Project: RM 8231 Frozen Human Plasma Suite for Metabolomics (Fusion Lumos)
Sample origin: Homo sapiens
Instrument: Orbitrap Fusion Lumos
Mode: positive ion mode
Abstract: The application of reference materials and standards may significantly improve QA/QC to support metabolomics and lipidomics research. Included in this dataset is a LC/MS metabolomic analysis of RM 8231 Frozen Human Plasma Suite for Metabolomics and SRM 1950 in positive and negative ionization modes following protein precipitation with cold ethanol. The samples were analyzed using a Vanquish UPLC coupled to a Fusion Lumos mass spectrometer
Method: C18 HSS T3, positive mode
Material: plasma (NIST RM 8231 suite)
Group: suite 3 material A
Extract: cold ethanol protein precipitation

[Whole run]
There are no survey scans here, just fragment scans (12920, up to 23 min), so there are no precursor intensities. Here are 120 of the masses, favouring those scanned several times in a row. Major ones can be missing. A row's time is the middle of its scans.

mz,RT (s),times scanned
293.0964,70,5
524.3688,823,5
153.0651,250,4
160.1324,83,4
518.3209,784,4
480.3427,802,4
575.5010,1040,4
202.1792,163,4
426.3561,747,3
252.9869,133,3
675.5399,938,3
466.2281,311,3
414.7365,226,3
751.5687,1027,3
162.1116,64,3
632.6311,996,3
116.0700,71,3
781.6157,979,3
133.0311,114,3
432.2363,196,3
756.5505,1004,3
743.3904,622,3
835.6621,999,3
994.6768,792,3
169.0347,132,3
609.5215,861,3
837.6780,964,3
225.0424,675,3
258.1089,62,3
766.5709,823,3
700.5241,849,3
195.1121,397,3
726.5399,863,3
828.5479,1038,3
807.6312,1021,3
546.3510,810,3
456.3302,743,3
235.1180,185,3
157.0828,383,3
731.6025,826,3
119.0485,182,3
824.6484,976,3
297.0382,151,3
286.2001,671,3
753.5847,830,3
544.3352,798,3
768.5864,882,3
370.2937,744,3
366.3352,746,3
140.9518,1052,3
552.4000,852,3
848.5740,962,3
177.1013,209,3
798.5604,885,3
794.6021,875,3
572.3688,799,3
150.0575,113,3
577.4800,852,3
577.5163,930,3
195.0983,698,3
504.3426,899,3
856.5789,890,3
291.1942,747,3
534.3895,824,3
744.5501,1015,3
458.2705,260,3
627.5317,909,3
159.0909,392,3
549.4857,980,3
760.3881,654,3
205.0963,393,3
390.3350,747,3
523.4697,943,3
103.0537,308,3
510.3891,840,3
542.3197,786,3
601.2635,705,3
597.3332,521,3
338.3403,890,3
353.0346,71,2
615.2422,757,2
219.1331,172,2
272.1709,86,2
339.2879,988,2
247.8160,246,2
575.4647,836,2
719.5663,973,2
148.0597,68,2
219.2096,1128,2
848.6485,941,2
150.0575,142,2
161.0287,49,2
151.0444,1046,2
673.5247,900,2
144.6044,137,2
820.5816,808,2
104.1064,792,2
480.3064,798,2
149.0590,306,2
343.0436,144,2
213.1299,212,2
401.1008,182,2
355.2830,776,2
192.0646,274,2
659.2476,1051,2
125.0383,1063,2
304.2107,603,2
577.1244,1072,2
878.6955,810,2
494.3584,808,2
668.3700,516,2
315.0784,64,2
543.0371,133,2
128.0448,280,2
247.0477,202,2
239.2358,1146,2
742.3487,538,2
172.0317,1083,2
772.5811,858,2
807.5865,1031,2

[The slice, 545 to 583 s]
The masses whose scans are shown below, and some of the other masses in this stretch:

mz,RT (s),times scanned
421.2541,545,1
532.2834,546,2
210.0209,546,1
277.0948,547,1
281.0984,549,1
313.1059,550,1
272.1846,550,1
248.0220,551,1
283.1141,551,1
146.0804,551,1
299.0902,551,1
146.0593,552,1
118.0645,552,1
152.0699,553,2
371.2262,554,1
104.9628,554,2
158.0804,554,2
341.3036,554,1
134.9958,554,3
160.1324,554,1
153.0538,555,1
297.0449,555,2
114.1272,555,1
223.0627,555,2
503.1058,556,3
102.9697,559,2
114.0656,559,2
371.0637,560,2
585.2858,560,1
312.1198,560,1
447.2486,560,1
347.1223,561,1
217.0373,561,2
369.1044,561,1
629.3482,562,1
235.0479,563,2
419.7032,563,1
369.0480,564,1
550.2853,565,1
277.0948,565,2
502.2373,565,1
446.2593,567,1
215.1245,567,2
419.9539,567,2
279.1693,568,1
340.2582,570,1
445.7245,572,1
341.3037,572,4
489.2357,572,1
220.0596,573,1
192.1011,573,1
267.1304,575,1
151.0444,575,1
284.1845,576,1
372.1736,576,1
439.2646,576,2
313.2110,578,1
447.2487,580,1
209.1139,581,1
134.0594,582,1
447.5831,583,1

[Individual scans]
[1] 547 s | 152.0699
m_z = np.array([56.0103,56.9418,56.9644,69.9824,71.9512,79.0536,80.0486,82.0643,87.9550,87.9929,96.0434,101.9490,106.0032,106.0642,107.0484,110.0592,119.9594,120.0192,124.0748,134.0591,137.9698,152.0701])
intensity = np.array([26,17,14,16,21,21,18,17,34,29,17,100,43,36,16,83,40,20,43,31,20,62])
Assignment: Mass differences fit H2O to 134.0591, CO to 124.0748, C2H2O to 110.0592, CH2O2 to 106.0642. Small ions: 124.0748 C7H10NO+, 110.0592 C6H8NO+, 107.0484 C7H7O+, 106.0642 C7H8N+, 96.0434 C5H6NO+, 82.0643 C5H8N+, 80.0486 C5H6N+, 79.0536 C6H7+.

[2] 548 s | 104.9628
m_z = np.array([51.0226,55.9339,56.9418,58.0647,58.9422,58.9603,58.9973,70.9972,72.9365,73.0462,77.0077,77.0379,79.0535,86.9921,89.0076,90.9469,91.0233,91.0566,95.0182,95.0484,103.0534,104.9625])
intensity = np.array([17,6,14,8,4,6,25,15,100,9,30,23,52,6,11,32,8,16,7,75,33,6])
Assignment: Mass differences fit CH4O to 72.9365.

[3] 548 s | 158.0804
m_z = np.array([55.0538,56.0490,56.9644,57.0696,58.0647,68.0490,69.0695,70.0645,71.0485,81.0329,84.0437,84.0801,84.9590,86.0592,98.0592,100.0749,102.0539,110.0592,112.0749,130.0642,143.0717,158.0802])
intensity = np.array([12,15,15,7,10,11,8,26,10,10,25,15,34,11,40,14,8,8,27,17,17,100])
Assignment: C7H12NO3+; most likely C7H11NO3 as [M+H]+. No structure assigned.
Peak formulas, by exact mass:
55.0538: C4H7+
56.0490: C3H6N+
57.0696: C4H9+
58.0647: C3H8N+
68.0490: C4H6N+
69.0695: C5H9+
70.0645: C4H8N+
71.0485: C4H7O+
81.0329: C5H5O+
84.0437: C4H6NO+
84.0801: C5H10N+
86.0592: C4H8NO+
98.0592: C5H8NO+
100.0749: C5H10NO+
102.0539: C4H8NO2+
110.0592: C6H8NO+
112.0749: C6H10NO+
158.0802: C7H12NO3+ (precursor)

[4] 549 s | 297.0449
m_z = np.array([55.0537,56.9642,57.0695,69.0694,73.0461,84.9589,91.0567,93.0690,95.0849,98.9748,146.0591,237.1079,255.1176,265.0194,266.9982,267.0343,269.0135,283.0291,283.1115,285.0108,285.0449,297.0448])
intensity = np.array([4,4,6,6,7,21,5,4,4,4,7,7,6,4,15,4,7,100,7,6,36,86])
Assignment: Small ions: 69.0694 C5H9+, 57.0695 C4H9+. Ranked ion formulas (unconfirmed): C10H17O6S2+, score 0.17.

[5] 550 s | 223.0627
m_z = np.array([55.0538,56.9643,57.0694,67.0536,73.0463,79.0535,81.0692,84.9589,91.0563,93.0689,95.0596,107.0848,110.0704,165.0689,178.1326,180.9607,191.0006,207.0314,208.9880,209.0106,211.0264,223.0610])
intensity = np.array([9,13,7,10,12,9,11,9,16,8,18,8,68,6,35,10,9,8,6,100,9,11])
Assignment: Small ions: 165.0689 C13H9+, 110.0704 C5H8N3+, 107.0848 C8H11+, 95.0596 C5H7N2+, 93.0689 C7H9+, 81.0692 C6H9+, 79.0535 C6H7+, 67.0536 C5H7+, 57.0694 C4H9+, 55.0538 C4H7+. Commonly read as 110.0704 (histidine immonium), though other structures fit.

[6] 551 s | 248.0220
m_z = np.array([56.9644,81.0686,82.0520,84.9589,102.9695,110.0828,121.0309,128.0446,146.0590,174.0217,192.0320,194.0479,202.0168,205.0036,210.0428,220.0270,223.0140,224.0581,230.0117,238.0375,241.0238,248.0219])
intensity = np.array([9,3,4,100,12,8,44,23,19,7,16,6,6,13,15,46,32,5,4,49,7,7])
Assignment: Likely calcium adduct ion: CaC10H10NO4+.

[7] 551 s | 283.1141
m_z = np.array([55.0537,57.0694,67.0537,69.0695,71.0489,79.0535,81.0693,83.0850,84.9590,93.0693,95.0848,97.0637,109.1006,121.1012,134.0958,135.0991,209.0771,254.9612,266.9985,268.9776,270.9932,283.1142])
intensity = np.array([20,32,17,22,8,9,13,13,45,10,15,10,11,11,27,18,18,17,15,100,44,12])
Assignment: Best ion formula, uncertain: C12H20NaO6+. This spectrum alone may not be enough to confirm it.

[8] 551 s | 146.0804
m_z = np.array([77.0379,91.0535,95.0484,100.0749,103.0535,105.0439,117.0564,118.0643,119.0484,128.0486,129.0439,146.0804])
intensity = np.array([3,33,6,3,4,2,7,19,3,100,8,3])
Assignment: The ion is C6H12NO3+. Another ion of the same compound would help confirm this. Some main peaks are unassigned, so the spectrum may be mixed.

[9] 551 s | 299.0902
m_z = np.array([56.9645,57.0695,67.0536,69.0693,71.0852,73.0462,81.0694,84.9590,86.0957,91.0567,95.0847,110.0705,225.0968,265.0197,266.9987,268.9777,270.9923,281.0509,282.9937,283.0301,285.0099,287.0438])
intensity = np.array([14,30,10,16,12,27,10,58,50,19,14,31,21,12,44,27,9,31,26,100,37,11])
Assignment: Small ions: 110.0705 C5H8N3+, 95.0847 C7H11+, 86.0957 C5H12N+, 81.0694 C6H9+, 71.0852 C5H11+, 69.0693 C5H9+, 67.0536 C5H7+, 57.0695 C4H9+. Commonly read as 110.0705 (histidine immonium), 86.0957 (leucine or isoleucine immonium), though other structures fit.

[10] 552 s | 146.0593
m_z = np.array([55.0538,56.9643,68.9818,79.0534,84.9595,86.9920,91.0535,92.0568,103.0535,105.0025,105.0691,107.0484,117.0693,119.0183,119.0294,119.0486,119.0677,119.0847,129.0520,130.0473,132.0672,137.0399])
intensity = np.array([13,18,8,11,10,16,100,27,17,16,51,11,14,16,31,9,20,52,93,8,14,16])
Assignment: The ion is C9H8NO+. A better scan would help confirm this. Some main peaks are unassigned, so the spectrum may be mixed.

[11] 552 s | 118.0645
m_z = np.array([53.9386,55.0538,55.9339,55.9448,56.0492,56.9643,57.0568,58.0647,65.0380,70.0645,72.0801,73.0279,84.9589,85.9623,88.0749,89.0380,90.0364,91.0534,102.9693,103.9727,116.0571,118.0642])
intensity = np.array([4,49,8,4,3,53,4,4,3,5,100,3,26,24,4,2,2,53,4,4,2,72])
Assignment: Best ion formula, uncertain: C8H8N+. Some main peaks are unassigned, so the spectrum may be mixed.

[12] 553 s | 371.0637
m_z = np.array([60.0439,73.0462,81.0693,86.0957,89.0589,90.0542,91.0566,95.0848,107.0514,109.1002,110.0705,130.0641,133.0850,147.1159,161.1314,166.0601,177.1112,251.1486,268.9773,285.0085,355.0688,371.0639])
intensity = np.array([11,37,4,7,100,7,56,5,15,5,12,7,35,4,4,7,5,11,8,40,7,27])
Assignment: Reads as siloxane background ion. A better scan would help confirm this.

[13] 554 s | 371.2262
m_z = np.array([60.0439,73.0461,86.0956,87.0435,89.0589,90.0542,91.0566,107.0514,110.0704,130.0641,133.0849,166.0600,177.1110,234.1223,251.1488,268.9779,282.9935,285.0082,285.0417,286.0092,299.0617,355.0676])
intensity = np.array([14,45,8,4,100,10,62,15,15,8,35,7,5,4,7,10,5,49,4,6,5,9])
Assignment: Likely Octaethylene glycol, OCCOCCOCCOCCOCCOCCOCCOCCO (C16H34O9, [M+H]+). Some main peaks are unassigned, so the spectrum may be mixed.

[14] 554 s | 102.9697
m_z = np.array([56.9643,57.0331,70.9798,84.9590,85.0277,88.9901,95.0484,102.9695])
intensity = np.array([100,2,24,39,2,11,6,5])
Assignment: Likely calcium adduct ion: CaCH3O3+.

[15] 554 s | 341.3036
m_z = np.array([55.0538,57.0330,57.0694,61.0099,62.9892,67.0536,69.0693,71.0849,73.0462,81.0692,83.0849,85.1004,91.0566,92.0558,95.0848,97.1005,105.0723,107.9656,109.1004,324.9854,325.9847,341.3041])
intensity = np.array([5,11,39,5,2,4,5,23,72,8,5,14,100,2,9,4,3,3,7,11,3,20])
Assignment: The ion is C21H41O3+. A better scan would help confirm this. Some main peaks are unassigned, so the spectrum may be mixed.

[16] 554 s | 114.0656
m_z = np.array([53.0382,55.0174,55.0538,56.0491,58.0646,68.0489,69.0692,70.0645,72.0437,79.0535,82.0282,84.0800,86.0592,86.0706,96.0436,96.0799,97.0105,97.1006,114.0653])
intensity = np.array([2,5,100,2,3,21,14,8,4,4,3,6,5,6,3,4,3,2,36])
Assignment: The ion is C4H8N3O+.

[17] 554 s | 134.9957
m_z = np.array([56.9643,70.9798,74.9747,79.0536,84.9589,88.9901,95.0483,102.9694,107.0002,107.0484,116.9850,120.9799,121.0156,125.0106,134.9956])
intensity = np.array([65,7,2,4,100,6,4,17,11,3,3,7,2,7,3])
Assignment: Likely calcium adduct ion: CaC2H7O4+.

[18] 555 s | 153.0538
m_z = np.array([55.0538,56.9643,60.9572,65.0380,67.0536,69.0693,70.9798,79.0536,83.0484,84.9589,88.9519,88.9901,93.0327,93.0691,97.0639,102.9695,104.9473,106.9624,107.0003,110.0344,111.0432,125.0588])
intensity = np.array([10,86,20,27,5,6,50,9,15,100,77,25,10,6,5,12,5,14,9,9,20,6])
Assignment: Best ion formula, uncertain: C8H9O3+. Some main peaks are unassigned, so the spectrum may be mixed.

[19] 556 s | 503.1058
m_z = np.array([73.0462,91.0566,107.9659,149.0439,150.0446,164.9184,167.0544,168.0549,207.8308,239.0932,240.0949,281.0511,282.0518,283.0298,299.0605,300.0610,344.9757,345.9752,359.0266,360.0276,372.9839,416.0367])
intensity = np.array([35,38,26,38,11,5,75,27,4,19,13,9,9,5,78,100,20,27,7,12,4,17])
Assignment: Reads as siloxane background ion.

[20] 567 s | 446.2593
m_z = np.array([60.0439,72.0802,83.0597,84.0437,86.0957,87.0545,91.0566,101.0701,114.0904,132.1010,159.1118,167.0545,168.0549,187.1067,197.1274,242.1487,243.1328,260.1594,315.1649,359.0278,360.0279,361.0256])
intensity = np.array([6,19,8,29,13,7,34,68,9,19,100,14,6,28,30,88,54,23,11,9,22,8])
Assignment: C19H36N5O7+; most likely C19H35N5O7 as [M+H]+. No structure assigned. Likely class: Carboxylic acids and derivatives.
Peak formulas, by exact mass:
60.0439: C2H6NO+
72.0802: C4H10N+
83.0597: C4H7N2+
84.0437: C4H6NO+
86.0957: C5H12N+
87.0545: C3H7N2O+
101.0701: C4H9N2O+
114.0904: C6H12NO+
132.1010: C6H14NO2+
159.1118: C7H15N2O2+
187.1067: C8H15N2O3+
197.1274: C10H17N2O2+
242.1487: C11H20N3O3+
243.1328: C11H19N2O4+
260.1594: C11H22N3O4+
Candidates for C19H35N5O7 [M+H]+, with the chance of each:
CC(C)CC(NC(=O)C(CCC(N)=O)NC(=O)C(NC(=O)C(N)CO)C(C)C)C(=O)O (in silico), p=0.11
none of these, p=0.89

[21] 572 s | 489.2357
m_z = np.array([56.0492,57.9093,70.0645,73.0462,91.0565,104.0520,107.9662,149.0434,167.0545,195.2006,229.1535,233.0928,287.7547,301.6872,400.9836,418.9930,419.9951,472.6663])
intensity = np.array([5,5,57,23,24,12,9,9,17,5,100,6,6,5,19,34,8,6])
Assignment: C21H37N4O7S+; most likely C21H36N4O7S as [M+H]+. No structure assigned.
Peak formulas, by exact mass:
56.0492: C3H6N+
70.0645: C4H8N+
91.0565: C4H11S+
104.0520: C4H10NS+
149.0434: C5H9O5+
229.1535: C11H21N2O3+

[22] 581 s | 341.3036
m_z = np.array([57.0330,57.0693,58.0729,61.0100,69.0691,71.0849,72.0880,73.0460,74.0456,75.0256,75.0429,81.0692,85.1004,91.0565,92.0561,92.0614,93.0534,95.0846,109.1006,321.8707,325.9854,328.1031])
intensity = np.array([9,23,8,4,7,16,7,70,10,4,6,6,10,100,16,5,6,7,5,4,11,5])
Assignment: The ion is C21H41O3+. A better scan would help confirm this. Some main peaks are unassigned, so the spectrum may be mixed.

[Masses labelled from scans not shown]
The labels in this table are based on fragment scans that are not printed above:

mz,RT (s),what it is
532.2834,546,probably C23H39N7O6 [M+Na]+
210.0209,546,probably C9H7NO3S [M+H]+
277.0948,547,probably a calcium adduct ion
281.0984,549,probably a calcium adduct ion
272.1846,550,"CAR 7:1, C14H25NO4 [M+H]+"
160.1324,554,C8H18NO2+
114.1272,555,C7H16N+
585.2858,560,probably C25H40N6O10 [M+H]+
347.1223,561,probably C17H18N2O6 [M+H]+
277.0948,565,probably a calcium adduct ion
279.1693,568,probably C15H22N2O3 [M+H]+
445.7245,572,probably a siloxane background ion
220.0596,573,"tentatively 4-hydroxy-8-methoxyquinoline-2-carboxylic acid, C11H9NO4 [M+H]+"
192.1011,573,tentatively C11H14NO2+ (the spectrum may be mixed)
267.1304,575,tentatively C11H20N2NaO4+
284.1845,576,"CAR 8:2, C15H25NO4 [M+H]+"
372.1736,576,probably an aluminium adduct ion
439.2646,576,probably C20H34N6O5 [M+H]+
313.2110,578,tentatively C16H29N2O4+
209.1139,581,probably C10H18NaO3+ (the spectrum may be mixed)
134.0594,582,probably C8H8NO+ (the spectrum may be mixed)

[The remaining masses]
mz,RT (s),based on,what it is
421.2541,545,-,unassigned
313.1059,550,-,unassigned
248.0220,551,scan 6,probably a calcium adduct ion
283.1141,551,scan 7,tentatively C12H20NaO6+
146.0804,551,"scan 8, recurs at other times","probably C6H12NO3+ (the spectrum may be mixed) (perhaps background, or a peak's tail)"
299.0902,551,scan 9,unassigned
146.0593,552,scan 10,probably C9H8NO+ (the spectrum may be mixed)
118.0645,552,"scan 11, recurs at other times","tentatively C8H8N+ (the spectrum may be mixed) (perhaps background, or a peak's tail)"
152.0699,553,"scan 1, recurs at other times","unassigned (perhaps background, or a peak's tail)"
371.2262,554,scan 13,"likely Octaethylene glycol, C16H34O9 [M+H]+ (the spectrum may be mixed), usually a lab contaminant"
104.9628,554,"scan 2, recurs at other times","unassigned (perhaps background, or a peak's tail)"
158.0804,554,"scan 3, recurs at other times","probably C7H11NO3 [M+H]+ (perhaps background, or a peak's tail)"
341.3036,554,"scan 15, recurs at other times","probably C21H41O3+ (the spectrum may be mixed) (perhaps background, or a peak's tail)"
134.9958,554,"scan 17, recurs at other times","probably a calcium adduct ion (perhaps background, or a peak's tail)"
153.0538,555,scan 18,tentatively C8H9O3+ (the spectrum may be mixed)
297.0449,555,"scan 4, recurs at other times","unassigned (perhaps background, or a peak's tail)"
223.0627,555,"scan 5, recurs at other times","unassigned (perhaps background, or a peak's tail)"
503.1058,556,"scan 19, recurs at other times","probably a siloxane background ion (perhaps background, or a peak's tail)"
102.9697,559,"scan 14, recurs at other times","probably a calcium adduct ion (perhaps background, or a peak's tail)"
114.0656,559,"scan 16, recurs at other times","probably C4H8N3O+ (perhaps background, or a peak's tail)"
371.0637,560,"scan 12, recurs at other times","probably a siloxane background ion (perhaps background, or a peak's tail)"
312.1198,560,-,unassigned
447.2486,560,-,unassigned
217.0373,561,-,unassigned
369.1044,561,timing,probably [M+Na]+ of the molecule that gives 347.1223 (C17H18N2O6)
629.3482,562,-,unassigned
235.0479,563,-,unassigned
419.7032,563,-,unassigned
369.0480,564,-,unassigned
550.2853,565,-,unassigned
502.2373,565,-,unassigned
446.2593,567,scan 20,probably C19H35N5O7 [M+H]+
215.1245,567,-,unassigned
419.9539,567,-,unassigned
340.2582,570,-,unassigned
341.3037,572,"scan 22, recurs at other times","probably C21H41O3+ (the spectrum may be mixed) (perhaps background, or a peak's tail)"
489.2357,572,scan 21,probably C21H36N4O7S [M+H]+
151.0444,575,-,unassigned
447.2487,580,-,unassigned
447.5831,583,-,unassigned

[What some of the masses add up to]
- At 561 s, 2 masses probably come from one molecule, C17H18N2O6: 347.1223 [M+H]+ and 369.1044 [M+Na]+.